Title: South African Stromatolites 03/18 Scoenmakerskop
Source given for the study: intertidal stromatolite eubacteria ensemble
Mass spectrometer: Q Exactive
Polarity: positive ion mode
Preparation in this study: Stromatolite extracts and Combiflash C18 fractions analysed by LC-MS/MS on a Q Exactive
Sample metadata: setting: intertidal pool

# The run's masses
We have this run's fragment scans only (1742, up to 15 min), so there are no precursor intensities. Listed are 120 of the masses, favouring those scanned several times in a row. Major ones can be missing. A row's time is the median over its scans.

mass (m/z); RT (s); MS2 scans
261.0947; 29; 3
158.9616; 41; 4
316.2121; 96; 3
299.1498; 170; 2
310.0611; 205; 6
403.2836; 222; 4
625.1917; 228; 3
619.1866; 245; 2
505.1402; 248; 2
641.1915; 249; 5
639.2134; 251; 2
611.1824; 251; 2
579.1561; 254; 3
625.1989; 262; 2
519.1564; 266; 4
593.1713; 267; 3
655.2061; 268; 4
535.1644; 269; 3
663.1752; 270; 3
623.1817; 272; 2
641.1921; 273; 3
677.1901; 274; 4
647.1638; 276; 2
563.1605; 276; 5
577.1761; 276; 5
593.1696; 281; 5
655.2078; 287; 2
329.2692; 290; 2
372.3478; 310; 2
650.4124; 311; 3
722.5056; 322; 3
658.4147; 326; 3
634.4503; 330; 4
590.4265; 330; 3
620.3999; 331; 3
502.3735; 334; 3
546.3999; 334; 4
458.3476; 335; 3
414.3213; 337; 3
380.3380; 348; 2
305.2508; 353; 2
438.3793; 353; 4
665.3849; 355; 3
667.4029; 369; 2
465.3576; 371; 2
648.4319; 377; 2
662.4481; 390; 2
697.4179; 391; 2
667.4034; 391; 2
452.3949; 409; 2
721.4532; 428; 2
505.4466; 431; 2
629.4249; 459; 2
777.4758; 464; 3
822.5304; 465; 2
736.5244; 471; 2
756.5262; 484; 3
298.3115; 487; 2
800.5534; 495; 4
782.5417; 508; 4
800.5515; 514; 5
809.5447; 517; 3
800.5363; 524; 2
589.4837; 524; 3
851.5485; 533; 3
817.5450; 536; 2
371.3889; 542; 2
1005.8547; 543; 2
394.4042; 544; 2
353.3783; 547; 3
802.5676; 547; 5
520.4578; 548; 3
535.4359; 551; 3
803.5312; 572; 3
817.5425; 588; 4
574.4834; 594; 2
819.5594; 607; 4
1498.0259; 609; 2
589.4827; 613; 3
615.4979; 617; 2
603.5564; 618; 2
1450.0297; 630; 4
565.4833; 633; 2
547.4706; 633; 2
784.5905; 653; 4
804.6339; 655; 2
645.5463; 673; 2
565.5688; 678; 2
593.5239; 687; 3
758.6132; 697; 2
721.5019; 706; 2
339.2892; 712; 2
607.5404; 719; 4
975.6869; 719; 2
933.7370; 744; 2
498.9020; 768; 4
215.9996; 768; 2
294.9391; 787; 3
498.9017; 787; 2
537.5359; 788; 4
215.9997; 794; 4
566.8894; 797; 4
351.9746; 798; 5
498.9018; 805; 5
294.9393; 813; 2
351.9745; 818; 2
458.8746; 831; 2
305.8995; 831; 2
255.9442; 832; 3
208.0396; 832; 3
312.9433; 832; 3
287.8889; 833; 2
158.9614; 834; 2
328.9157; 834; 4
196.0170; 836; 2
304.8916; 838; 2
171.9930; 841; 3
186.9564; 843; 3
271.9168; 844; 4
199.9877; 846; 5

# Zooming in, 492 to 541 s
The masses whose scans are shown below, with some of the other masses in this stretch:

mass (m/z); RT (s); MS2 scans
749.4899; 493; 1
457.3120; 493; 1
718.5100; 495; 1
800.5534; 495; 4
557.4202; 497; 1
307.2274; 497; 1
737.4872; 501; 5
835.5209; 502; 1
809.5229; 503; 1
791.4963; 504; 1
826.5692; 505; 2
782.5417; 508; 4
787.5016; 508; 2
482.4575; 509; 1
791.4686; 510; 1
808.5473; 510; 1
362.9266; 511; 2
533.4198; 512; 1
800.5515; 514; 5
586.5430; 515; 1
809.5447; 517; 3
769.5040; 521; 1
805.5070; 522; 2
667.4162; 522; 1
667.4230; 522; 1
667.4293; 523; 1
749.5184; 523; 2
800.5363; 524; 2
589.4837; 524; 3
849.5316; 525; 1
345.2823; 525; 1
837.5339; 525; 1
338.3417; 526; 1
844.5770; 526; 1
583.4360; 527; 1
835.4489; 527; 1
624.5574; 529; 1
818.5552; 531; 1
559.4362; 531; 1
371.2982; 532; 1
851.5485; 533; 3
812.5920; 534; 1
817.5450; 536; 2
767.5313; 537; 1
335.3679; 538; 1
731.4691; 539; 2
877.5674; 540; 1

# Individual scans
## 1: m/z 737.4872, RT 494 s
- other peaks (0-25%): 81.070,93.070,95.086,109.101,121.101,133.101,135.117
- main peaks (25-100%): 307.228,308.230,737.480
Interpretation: Low-mass fragments fit 135.117 C10H15+, 133.101 C10H13+, 121.101 C9H13+, 109.101 C8H13+, 95.086 C7H11+, 93.070 C7H9+, 81.070 C6H9+.

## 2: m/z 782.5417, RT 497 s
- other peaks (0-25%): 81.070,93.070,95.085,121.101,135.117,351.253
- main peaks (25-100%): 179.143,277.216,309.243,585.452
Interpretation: Low-mass fragments fit 135.117 C10H15+, 121.101 C9H13+, 95.085 C7H11+, 93.070 C7H9+, 81.070 C6H9+.

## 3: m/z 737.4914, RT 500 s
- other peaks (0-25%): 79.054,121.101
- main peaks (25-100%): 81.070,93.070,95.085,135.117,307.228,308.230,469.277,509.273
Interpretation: Low-mass fragments fit 135.117 C10H15+, 121.101 C9H13+, 95.085 C7H11+, 93.070 C7H9+, 81.070 C6H9+, 79.054 C6H7+.

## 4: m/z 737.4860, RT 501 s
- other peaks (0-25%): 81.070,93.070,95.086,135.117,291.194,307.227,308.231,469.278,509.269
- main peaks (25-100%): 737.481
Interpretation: Low-mass fragments fit 135.117 C10H15+, 95.086 C7H11+, 93.070 C7H9+, 81.070 C6H9+.

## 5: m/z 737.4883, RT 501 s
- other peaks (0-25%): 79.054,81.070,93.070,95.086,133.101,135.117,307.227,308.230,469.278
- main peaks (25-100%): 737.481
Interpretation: Low-mass fragments fit 135.117 C10H15+, 133.101 C10H13+, 95.086 C7H11+, 93.070 C7H9+, 81.070 C6H9+, 79.054 C6H7+.

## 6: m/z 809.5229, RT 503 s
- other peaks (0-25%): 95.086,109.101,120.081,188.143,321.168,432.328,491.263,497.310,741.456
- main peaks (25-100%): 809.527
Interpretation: Low-mass fragments fit 120.081 C8H10N+, 109.101 C8H13+, 95.086 C7H11+.

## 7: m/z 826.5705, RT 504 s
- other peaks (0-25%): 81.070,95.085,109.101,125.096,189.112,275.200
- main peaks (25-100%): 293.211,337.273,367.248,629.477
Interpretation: Low-mass fragments fit 109.101 C8H13+, 95.085 C7H11+, 81.070 C6H9+.

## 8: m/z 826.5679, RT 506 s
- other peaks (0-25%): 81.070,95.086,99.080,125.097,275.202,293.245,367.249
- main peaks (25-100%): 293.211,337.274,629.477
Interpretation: Low-mass fragments fit 125.097 C8H13O+, 99.080 C6H11O+, 95.086 C7H11+, 81.070 C6H9+.

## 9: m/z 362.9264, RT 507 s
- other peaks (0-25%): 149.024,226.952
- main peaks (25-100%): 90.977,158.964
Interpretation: Likely salt cluster ion.

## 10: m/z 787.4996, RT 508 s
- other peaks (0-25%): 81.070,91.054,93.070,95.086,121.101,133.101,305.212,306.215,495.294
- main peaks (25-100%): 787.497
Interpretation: Low-mass fragments fit 133.101 C10H13+, 121.101 C9H13+, 95.086 C7H11+, 93.070 C7H9+, 91.054 C7H7+, 81.070 C6H9+.

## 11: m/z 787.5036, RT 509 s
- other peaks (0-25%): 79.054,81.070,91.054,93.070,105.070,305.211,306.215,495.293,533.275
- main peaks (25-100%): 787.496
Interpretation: Low-mass fragments fit 105.070 C8H9+, 93.070 C7H9+, 91.054 C7H7+, 81.070 C6H9+, 79.054 C6H7+.

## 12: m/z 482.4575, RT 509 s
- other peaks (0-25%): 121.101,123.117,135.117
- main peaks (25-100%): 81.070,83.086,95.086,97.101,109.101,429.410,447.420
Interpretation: Ion C30H60NO3+, likely [M+NH4]+ of C30H56O3; structure open.
Annotated peaks: 447.420 C30H55O2+ (H2O + NH3 lost); 429.410 C30H53O+ (2 H2O + NH3 lost); 135.117 C10H15+; 123.117 C9H15+; 121.101 C9H13+; 109.101 C8H13+; 97.101 C7H13+; 95.086 C7H11+; 83.086 C6H11+; 81.070 C6H9+

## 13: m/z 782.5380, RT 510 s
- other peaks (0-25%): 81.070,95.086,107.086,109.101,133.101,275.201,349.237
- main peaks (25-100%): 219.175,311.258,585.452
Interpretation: Low-mass fragments fit 133.101 C10H13+, 109.101 C8H13+, 107.086 C8H11+, 95.086 C7H11+, 81.070 C6H9+.

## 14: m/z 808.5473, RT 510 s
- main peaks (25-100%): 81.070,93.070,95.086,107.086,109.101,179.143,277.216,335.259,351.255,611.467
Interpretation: Low-mass fragments fit 109.101 C8H13+, 107.086 C8H11+, 95.086 C7H11+, 93.070 C7H9+, 81.070 C6H9+.

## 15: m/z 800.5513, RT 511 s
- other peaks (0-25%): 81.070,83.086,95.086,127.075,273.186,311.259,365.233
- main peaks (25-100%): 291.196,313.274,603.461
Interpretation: Low-mass fragments fit 127.075 C7H11O2+, 95.086 C7H11+, 83.086 C6H11+, 81.070 C6H9+.

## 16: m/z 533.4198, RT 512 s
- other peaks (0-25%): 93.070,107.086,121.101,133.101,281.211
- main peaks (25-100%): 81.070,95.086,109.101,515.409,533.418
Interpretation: Formula only (level 4): ion C33H57O5+; adduct uncertain.
Annotated peaks: 533.418 precursor; 515.409 C33H55O4+ (H2O lost); 281.211 C17H29O3+; 133.101 C10H13+; 121.101 C9H13+; 109.101 C8H13+; 107.086 C8H11+; 95.086 C7H11+; 93.070 C7H9+; 81.070 C6H9+

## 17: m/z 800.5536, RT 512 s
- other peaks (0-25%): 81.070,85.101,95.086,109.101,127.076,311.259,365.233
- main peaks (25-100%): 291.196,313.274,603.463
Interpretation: Low-mass fragments fit 127.076 C7H11O2+, 109.101 C8H13+, 95.086 C7H11+, 85.101 C6H13+, 81.070 C6H9+.

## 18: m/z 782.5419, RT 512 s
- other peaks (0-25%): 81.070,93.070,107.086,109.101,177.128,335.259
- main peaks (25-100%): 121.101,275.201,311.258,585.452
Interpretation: Low-mass fragments fit 121.101 C9H13+, 109.101 C8H13+, 107.086 C8H11+, 93.070 C7H9+, 81.070 C6H9+.

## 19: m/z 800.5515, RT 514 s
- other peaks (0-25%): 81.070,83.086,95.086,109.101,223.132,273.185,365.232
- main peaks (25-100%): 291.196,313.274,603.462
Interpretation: Low-mass fragments fit 109.101 C8H13+, 95.086 C7H11+, 83.086 C6H11+, 81.070 C6H9+.

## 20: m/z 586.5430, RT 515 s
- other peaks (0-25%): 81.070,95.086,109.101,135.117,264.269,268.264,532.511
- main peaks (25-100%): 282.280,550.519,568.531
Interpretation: Probably Cer 35:0;O4, C35H71NO5, as [M+H]+.
Annotated peaks: 568.531 C35H70NO4+ (H2O lost); 550.519 C35H68NO3+ (2 H2O lost); 532.511 C35H66NO2+ (3 H2O lost); 282.280 C18H36NO+; 268.264 C17H34NO+; 264.269 C18H34N+; 135.117 C10H15+; 109.101 C8H13+; 95.086 C7H11+; 81.070 C6H9+

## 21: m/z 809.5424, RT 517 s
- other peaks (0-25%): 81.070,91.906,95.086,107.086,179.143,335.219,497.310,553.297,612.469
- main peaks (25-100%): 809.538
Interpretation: Low-mass fragments fit 107.086 C8H11+, 95.086 C7H11+, 81.070 C6H9+.

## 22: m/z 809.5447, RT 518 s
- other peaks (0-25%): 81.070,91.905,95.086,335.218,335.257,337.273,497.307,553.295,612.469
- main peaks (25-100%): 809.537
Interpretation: Low-mass fragments fit 95.086 C7H11+, 81.070 C6H9+.

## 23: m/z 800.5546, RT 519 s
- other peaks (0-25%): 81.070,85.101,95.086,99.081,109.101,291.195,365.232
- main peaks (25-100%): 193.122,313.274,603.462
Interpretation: Low-mass fragments fit 109.101 C8H13+, 99.081 C6H11O+, 95.086 C7H11+, 85.101 C6H13+, 81.070 C6H9+.

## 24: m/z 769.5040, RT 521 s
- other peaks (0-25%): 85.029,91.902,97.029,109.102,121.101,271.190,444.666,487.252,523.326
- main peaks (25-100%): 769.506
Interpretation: Low-mass fragments fit 121.101 C9H13+, 109.102 C8H13+, 97.029 C5H5O2+, 85.029 C4H5O2+.

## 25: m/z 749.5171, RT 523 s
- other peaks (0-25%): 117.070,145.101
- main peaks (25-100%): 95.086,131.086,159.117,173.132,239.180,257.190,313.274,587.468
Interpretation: Candidate ion formulas, none certain: C38H73N2O12+, score 0.35. Low-mass fragments fit 173.132 C13H17+, 159.117 C12H15+, 145.101 C11H13+, 131.086 C10H11+, 117.070 C9H9+, 95.086 C7H11+.

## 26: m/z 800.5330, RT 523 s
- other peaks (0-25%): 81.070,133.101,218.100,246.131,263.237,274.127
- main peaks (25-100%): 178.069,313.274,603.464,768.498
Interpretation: Low-mass fragments fit 133.101 C10H13+, 81.070 C6H9+.

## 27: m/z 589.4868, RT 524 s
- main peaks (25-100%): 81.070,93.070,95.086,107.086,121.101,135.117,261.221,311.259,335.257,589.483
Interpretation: Candidate ion formulas, none certain: C34H69O5S+, score 0.13. Low-mass fragments fit 135.117 C10H15+, 121.101 C9H13+, 107.086 C8H11+, 95.086 C7H11+, 93.070 C7H9+, 81.070 C6H9+.

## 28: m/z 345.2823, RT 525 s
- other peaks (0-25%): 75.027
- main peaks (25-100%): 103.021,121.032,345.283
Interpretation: Ion C20H41O2S+, likely [M+H]+ of C20H40O2S; structure open.
Annotated peaks: 345.283 precursor; 121.032 C4H9O2S+; 103.021 C4H7OS+; 75.027 C3H7S+
Structure candidates for C20H40O2S [M+H]+, most likely first: CCCCCCCCCCCCCCCCOC(=O)CCSC (in silico) (15%); other (85%)

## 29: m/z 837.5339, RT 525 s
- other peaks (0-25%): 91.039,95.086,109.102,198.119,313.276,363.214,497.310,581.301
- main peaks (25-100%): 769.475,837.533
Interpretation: Low-mass fragments fit 109.102 C8H13+, 95.086 C7H11+, 91.039 C3H7O3+.

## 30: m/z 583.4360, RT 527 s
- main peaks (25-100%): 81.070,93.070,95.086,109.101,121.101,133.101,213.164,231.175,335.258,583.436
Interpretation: Level 3: related to DG 36:6, with -C2H6 (-30.0470 Da). 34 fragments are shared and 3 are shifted. So [M+H]+ of C37H58O5. Treat the relationship as a lead only.
Annotated peaks: 583.436 precursor; 335.258 C21H35O3+; 231.175 C16H23O+; 133.101 C10H13+; 121.101 C9H13+; 109.101 C8H13+; 95.086 C7H11+; 93.070 C7H9+; 81.070 C6H9+

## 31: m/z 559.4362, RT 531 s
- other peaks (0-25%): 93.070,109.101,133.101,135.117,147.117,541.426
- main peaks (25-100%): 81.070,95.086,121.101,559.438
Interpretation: The ion is C35H59O5+.
Annotated peaks: 559.438 precursor; 541.426 C35H57O4+ (H2O lost); 147.117 C11H15+; 135.117 C10H15+; 133.101 C10H13+; 121.101 C9H13+; 109.101 C8H13+; 95.086 C7H11+; 93.070 C7H9+; 81.070 C6H9+

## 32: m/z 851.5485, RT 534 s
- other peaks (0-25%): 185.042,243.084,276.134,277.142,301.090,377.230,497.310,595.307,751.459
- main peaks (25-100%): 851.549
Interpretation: Unknown.

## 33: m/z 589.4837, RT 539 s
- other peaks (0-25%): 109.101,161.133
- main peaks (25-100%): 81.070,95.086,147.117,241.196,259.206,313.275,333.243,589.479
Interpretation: The ion is C37H65O5+. Class: Glycerolipids.
Annotated peaks: 589.479 precursor; 333.243 C21H33O3+; 313.275 C19H37O3+; 259.206 C18H27O+; 241.196 C18H25+; 161.133 C12H17+; 147.117 C11H15+; 109.101 C8H13+; 95.086 C7H11+; 81.070 C6H9+

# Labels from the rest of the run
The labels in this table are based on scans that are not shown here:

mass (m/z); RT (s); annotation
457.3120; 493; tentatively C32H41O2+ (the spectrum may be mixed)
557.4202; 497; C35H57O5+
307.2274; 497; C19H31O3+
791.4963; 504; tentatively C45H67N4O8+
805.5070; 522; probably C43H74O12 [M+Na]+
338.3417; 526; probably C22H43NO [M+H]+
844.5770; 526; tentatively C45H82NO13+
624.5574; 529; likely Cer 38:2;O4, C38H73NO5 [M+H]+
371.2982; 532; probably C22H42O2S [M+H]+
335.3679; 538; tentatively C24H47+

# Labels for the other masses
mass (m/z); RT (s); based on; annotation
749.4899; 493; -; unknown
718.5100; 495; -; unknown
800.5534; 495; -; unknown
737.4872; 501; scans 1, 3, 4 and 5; unknown
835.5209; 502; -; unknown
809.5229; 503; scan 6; unknown
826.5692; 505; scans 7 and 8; unknown
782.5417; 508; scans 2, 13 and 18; unknown
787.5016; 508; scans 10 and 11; unknown
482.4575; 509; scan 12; probably C30H56O3 [M+NH4]+
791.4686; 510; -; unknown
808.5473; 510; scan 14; unknown
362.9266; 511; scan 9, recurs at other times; probably a salt cluster ion (perhaps background, or a peak's tail)
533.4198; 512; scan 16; C33H57O5+
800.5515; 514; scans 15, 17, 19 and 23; unknown
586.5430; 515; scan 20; likely Cer 35:0;O4, C35H71NO5 [M+H]+
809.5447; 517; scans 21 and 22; unknown
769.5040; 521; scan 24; unknown
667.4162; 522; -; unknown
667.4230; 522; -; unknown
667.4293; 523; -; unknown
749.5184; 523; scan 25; unknown
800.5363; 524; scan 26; unknown
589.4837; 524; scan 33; C37H65O5+
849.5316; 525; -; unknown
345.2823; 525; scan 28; probably C20H40O2S [M+H]+
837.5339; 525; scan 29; unknown
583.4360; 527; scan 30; probably C37H58O5 [M+H]+
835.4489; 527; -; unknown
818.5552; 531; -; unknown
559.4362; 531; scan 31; C35H59O5+
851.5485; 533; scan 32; unknown
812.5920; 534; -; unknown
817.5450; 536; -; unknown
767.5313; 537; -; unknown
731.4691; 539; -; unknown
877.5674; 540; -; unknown